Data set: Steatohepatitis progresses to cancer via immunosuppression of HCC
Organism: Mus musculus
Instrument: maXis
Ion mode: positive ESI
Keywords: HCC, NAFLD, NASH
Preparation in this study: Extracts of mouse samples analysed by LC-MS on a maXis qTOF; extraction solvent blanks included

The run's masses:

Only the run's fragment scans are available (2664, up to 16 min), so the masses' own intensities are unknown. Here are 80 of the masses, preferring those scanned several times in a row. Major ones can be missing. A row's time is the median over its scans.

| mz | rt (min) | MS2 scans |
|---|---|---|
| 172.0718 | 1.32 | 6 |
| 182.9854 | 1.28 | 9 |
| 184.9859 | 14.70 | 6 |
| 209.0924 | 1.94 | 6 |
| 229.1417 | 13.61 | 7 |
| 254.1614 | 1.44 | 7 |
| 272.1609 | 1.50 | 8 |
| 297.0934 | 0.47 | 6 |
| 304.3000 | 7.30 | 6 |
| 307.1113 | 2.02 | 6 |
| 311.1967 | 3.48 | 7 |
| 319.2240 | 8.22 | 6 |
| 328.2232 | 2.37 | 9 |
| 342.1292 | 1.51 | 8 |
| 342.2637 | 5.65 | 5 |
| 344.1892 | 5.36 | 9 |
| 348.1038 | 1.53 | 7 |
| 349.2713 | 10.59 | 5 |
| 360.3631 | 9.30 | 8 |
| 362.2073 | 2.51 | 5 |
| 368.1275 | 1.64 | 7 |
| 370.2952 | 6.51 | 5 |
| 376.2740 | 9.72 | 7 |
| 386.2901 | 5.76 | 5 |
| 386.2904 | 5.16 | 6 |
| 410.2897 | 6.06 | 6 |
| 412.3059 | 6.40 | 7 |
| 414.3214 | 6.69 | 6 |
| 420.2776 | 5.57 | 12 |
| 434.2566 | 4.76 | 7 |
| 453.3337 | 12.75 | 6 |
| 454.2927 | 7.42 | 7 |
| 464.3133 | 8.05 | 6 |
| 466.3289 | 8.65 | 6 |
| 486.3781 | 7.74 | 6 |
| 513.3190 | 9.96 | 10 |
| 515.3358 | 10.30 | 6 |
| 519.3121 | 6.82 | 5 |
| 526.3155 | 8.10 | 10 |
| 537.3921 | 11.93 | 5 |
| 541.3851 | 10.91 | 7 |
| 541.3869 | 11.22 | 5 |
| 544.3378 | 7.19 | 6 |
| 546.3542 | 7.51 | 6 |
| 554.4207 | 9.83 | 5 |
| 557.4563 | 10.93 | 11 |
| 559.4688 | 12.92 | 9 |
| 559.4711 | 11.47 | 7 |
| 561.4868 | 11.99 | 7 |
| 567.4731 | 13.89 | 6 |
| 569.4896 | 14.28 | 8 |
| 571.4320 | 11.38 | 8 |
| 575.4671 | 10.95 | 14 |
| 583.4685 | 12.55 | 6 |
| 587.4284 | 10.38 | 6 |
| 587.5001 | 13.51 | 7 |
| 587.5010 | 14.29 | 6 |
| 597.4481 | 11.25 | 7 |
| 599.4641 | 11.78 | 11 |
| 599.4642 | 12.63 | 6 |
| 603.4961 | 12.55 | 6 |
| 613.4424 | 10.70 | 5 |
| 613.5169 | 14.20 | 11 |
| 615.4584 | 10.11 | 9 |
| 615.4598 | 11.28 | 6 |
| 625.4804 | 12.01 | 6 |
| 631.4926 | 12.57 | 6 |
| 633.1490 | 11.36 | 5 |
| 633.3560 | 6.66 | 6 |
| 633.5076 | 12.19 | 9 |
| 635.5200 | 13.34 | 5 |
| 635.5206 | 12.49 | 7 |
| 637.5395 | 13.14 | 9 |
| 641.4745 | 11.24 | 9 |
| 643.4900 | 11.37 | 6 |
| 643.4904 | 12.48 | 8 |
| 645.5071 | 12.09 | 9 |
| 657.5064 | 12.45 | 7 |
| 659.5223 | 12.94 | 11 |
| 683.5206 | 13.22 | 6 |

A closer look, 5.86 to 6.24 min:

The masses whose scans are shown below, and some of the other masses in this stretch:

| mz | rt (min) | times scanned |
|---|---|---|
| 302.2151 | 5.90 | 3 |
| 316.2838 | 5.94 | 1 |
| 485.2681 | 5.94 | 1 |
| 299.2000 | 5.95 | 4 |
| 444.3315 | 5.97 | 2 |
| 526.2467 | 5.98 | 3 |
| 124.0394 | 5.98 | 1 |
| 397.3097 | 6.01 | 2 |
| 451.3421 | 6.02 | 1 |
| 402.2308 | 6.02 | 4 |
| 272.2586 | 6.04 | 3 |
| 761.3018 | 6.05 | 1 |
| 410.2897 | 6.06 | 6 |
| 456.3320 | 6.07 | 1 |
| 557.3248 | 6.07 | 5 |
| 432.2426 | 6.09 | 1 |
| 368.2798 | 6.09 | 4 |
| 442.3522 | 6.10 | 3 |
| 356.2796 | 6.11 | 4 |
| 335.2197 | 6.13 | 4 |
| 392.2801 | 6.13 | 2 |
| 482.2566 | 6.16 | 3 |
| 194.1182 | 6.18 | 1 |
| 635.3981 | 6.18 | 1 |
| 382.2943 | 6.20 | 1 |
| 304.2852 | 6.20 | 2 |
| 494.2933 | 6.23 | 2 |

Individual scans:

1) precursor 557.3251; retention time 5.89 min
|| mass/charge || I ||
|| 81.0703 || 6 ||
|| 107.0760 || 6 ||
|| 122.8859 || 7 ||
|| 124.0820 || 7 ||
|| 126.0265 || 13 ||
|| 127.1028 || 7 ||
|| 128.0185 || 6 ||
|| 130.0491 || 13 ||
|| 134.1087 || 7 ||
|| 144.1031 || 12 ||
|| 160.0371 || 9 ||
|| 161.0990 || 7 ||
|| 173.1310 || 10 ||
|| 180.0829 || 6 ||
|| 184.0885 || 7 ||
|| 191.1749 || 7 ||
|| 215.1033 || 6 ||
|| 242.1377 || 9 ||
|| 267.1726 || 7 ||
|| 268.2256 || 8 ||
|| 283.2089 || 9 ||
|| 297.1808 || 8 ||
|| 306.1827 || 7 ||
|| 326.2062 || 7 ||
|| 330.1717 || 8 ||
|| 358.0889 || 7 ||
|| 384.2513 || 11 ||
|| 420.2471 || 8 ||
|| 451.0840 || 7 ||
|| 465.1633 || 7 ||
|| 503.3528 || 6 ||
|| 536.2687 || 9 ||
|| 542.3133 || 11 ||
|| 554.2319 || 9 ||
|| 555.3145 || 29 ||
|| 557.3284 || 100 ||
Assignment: By mass alone: 144.1031 C7H14NO2+, 81.0703 C6H9+.

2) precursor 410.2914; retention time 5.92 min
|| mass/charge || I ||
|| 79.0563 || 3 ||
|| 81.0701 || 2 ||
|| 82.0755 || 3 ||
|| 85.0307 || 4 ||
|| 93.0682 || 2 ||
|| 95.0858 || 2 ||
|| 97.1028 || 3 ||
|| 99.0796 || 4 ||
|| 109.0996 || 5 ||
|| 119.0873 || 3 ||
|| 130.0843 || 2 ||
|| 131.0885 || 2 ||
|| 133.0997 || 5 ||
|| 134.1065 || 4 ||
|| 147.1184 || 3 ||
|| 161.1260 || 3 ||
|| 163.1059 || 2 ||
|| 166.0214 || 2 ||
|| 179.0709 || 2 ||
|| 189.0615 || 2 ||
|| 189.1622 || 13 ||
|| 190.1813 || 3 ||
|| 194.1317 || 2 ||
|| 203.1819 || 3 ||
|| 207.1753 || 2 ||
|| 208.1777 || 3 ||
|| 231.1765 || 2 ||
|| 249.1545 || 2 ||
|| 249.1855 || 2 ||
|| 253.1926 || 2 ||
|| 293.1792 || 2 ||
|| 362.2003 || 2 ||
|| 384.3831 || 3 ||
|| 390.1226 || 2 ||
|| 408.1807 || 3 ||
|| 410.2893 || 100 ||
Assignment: Tentative composition C23H40NO5+.

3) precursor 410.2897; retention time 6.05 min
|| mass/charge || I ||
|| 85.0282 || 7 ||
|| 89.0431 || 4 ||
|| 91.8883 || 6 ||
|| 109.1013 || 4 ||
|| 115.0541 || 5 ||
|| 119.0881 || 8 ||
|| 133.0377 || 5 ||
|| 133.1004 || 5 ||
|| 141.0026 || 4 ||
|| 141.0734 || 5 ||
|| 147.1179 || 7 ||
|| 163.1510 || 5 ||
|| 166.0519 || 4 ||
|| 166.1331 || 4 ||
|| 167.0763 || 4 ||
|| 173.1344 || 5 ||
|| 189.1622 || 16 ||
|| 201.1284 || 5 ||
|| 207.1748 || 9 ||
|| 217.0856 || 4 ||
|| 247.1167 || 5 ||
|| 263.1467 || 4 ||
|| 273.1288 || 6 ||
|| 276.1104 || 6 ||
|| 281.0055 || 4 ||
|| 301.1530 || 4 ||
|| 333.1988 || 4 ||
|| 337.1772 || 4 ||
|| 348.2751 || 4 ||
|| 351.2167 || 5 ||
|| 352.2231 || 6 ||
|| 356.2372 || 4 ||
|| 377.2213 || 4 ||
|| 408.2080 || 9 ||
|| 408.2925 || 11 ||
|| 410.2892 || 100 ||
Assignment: The ion is C23H40NO5+. A better scan would help confirm this.

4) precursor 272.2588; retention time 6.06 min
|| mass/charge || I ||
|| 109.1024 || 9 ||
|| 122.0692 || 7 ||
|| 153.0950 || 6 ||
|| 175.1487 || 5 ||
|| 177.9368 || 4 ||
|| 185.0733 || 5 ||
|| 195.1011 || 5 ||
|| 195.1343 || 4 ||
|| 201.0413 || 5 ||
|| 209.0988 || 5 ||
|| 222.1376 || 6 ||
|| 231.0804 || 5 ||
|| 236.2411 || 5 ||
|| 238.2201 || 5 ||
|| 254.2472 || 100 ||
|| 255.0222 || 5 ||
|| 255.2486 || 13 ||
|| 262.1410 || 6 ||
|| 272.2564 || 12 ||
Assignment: C16H34NO2+; most likely C16H33NO2 as [M+H]+. No structure assigned. A better scan would help confirm this.
Peak assignments: 109.1024: C8H13+; 254.2472: C16H32NO+ loss of H2O; 272.2564: precursor

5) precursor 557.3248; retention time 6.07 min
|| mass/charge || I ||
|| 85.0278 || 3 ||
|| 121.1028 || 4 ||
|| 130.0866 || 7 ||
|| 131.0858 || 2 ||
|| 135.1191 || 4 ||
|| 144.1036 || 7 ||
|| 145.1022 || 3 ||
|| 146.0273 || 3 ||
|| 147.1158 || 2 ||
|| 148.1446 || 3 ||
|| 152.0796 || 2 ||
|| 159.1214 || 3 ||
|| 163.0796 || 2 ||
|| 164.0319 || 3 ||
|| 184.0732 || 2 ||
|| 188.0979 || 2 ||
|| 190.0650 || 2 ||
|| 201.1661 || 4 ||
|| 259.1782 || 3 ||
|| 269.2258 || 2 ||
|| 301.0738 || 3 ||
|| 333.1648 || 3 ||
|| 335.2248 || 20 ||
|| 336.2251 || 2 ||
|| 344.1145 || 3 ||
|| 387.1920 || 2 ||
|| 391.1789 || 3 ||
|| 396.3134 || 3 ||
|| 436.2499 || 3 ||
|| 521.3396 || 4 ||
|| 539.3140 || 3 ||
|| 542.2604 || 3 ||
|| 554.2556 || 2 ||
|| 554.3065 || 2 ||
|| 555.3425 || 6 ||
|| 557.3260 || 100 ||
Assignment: Losses from the precursor: H2O to 539.3140. By mass alone: 148.1446 C6H18N3O+, 131.0858 C10H11+, 121.1028 C9H13+.

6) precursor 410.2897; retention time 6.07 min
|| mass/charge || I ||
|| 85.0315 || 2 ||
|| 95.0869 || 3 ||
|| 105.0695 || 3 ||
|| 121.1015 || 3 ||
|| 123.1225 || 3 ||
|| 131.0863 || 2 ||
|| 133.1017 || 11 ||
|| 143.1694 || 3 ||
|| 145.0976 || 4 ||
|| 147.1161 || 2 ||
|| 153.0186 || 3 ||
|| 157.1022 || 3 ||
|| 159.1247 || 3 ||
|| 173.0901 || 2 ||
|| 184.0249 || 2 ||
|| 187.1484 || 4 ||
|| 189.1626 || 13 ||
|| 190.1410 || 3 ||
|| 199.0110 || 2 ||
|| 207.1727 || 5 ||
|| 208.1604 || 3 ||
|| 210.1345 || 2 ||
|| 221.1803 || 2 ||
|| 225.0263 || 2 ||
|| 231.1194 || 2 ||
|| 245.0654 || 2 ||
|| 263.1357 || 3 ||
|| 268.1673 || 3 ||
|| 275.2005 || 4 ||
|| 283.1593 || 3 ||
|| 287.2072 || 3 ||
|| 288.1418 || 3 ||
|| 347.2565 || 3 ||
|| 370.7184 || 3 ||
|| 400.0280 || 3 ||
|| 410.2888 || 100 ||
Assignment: Tentative composition C23H40NO5+.
Peak assignments: 95.0869: C7H11+; 105.0695: C8H9+; 121.1015: C9H13+; 131.0863: C10H11+; 133.1017: C10H13+; 147.1161: C11H15+; 153.0186: C7H5O4+; 157.1022: C12H13+; 184.0249: C7H6NO5+; 187.1484: C14H19+; 189.1626: C14H21+; 207.1727: C14H23O+; 210.1345: C8H20NO5+; 275.2005: C18H27O2+ loss of C5H13NO3; 347.2565: C22H35O3+ loss of CH5NO2; 410.2888: precursor

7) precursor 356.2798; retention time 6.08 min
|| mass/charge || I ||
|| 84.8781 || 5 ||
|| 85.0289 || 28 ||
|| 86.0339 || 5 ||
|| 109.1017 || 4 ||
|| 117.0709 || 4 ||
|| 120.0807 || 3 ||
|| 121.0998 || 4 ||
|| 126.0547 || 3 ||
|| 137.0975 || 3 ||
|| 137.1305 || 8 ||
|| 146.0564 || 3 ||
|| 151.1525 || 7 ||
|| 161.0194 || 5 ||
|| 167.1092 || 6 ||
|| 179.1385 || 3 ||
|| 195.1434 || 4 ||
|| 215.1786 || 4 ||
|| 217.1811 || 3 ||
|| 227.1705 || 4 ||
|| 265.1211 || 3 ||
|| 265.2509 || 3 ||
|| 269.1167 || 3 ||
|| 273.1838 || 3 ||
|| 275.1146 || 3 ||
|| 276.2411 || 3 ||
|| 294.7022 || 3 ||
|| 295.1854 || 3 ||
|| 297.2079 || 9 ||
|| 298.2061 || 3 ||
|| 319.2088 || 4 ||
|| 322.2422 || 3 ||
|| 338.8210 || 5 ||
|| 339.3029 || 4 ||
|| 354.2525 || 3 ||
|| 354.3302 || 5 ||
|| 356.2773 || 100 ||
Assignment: Tentative composition C20H38NO4+.

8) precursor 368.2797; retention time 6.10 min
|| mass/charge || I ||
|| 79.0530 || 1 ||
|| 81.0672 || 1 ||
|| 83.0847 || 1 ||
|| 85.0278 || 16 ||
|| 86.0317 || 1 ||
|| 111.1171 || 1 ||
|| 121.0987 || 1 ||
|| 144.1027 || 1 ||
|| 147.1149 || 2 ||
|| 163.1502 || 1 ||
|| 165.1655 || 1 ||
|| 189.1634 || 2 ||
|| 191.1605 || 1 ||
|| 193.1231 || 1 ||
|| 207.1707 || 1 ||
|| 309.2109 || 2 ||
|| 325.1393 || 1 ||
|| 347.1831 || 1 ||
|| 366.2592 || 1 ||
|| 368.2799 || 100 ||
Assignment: The ion is C21H38NO4+. A better scan would help confirm this.
Peak assignments: 79.0530: C6H7+; 83.0847: C6H11+; 85.0278: C4H5O2+; 111.1171: C8H15+; 144.1027: C7H14NO2+; 189.1634: C14H21+ loss of C7H17NO4; 193.1231: C12H17O2+ loss of C9H21NO2; 368.2799: precursor

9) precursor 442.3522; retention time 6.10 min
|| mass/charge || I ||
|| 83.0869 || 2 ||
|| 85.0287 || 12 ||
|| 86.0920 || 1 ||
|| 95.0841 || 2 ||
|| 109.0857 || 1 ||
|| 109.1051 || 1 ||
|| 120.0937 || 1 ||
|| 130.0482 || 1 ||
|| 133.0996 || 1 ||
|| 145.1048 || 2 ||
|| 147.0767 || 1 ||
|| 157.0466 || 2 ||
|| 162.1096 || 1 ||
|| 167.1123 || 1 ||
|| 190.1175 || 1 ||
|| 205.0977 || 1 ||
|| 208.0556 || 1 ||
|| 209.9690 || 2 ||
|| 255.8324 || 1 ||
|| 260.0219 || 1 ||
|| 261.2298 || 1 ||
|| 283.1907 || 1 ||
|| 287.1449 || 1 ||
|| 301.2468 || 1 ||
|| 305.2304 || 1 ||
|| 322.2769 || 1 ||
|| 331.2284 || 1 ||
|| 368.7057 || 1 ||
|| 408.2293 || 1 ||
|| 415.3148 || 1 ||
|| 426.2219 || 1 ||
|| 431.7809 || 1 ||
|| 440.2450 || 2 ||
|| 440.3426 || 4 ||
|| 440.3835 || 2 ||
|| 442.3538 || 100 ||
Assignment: Tentative composition C25H48NO5+.

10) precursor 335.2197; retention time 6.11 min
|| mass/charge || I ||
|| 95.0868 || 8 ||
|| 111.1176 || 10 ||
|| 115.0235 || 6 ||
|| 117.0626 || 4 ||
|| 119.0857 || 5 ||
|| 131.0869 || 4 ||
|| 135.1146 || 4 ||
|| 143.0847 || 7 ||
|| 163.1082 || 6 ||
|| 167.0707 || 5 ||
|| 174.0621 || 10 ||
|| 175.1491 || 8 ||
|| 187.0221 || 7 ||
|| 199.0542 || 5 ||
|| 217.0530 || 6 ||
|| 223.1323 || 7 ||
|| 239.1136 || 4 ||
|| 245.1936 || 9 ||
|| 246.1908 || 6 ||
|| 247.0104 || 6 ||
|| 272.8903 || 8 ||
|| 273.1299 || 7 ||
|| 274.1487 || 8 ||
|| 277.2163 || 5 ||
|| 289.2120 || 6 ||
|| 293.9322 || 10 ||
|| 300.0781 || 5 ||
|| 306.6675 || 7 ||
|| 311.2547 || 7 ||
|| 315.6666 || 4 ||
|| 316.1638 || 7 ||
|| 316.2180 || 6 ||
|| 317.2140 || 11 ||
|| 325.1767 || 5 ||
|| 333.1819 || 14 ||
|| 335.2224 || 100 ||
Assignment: Tentative composition C20H31O4+. A better scan would help confirm this.

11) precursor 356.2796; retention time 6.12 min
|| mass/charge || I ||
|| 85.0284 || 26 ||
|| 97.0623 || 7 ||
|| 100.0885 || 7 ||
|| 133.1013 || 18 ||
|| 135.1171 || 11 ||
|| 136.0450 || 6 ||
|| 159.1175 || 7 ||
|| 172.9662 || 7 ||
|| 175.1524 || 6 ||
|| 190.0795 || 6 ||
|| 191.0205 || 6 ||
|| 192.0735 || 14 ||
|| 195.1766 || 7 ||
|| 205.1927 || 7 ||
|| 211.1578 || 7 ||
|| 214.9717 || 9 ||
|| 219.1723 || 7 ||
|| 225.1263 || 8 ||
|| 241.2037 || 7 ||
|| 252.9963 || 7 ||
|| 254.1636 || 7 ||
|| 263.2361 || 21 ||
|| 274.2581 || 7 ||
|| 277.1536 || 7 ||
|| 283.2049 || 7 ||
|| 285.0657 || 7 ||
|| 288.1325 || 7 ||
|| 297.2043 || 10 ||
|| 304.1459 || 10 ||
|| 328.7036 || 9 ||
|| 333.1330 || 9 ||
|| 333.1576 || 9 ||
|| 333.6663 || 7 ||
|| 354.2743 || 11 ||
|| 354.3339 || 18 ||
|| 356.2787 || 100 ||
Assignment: Tentative composition C20H38NO4+.

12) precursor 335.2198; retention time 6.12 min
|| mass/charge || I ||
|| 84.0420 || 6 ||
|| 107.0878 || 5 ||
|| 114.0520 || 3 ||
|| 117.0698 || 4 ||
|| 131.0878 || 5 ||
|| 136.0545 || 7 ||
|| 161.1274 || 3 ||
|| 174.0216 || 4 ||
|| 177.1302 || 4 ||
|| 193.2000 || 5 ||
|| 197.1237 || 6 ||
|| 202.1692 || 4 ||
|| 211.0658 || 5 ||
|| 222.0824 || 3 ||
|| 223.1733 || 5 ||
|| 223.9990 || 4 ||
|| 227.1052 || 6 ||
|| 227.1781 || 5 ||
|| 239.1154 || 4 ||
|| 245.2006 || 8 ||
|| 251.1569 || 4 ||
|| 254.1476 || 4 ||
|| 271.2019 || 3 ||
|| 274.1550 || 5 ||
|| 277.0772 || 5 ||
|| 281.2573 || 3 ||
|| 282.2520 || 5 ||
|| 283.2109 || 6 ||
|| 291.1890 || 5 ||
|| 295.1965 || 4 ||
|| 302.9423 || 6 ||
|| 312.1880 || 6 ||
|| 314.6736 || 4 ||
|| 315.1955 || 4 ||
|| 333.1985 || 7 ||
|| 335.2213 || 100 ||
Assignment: Tentative composition C20H31O4+. A better scan would help confirm this.

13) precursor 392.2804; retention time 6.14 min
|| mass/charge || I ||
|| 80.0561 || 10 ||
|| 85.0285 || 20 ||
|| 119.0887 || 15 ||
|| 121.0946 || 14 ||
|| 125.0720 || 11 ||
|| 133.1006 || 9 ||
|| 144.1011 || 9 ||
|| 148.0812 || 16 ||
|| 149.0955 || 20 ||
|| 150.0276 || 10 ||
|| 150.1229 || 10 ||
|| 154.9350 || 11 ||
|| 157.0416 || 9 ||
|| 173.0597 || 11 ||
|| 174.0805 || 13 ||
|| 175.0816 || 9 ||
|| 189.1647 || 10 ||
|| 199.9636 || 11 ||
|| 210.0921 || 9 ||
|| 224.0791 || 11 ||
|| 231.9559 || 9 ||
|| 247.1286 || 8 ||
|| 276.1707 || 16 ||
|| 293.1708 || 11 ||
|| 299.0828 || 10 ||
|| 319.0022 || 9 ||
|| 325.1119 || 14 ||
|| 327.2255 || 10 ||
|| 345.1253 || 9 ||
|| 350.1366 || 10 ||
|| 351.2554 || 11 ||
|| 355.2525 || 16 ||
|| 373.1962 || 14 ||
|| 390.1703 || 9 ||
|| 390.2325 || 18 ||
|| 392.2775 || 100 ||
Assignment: Tentative composition C23H38NO4+.

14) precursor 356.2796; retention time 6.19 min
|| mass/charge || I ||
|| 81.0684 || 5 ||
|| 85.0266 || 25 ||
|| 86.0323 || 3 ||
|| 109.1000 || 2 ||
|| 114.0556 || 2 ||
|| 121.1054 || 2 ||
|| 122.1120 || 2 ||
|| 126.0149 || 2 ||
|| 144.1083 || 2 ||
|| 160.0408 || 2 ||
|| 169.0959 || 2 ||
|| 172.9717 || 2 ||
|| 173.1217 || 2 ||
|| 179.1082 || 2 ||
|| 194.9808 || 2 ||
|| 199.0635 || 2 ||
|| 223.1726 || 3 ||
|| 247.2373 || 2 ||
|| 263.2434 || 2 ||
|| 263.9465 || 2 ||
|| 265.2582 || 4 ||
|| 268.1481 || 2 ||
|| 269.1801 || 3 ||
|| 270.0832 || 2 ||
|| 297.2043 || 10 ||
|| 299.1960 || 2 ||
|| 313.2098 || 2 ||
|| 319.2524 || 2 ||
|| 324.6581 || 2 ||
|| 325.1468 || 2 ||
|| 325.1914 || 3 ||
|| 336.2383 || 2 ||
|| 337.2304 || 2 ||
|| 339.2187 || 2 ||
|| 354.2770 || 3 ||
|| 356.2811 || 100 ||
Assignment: Tentative composition C20H38NO4+.
Peak assignments: 81.0684: C6H9+; 85.0266: C4H5O2+; 109.1000: C8H13+; 114.0556: C5H8NO2+; 179.1082: C11H15O2+; 297.2043: C17H29O4+ loss of C3H9N; 356.2811: precursor

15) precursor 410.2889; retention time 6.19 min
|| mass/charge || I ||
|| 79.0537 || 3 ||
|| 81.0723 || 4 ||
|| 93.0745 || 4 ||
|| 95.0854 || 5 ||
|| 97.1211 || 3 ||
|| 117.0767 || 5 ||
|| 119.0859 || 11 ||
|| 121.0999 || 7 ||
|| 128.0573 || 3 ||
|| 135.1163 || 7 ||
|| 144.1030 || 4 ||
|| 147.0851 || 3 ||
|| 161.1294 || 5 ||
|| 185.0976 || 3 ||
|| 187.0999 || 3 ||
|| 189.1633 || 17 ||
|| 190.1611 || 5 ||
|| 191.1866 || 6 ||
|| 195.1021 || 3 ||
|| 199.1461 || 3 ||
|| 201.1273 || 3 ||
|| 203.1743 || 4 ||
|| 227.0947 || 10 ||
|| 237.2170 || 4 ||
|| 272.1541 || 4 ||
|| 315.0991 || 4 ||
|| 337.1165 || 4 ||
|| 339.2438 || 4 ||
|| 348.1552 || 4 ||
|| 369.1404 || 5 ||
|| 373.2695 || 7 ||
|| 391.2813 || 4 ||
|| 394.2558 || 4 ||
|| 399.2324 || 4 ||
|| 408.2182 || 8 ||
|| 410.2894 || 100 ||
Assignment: Tentative composition C23H40NO5+.

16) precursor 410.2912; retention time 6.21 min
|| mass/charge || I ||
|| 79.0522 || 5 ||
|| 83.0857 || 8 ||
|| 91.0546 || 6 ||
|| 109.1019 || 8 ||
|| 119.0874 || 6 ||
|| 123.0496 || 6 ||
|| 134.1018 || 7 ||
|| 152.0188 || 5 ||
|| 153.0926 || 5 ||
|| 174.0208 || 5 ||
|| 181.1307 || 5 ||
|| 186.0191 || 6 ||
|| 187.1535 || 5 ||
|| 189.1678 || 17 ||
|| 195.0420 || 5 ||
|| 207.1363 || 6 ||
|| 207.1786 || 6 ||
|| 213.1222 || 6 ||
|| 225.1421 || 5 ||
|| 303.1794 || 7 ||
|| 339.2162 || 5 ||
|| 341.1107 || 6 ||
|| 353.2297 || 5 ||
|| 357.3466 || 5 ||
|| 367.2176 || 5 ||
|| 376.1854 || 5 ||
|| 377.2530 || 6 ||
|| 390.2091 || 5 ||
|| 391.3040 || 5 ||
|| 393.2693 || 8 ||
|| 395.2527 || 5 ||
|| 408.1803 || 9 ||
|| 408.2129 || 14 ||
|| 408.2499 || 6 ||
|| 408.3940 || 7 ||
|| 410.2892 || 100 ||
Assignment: Tentative composition C23H40NO5+. A better scan would help confirm this.

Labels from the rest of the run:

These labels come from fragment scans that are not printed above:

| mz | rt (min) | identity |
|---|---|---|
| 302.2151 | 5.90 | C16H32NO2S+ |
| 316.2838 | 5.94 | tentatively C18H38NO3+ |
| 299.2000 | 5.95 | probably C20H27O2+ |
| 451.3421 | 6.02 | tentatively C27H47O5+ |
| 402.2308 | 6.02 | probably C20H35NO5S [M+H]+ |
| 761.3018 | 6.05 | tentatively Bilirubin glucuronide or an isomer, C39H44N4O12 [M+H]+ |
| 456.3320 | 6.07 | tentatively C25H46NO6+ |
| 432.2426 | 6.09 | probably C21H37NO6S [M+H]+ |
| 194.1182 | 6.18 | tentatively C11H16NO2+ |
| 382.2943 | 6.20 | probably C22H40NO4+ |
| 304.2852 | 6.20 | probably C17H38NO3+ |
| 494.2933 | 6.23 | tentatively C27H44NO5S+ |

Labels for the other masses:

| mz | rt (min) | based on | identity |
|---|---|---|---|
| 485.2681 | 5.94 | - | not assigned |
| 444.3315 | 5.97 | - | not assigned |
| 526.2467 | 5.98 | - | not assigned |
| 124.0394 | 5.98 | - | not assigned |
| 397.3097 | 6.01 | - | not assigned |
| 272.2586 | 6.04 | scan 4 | probably C16H33NO2 [M+H]+ |
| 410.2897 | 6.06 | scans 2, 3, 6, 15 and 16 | tentatively C23H40NO5+ |
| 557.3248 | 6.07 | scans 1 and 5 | not assigned |
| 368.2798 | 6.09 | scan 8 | probably C21H38NO4+ |
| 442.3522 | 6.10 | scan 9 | tentatively C25H48NO5+ |
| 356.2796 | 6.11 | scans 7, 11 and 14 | tentatively C20H38NO4+ |
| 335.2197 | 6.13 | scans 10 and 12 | tentatively C20H31O4+ |
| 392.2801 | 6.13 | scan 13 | tentatively C23H38NO4+ |
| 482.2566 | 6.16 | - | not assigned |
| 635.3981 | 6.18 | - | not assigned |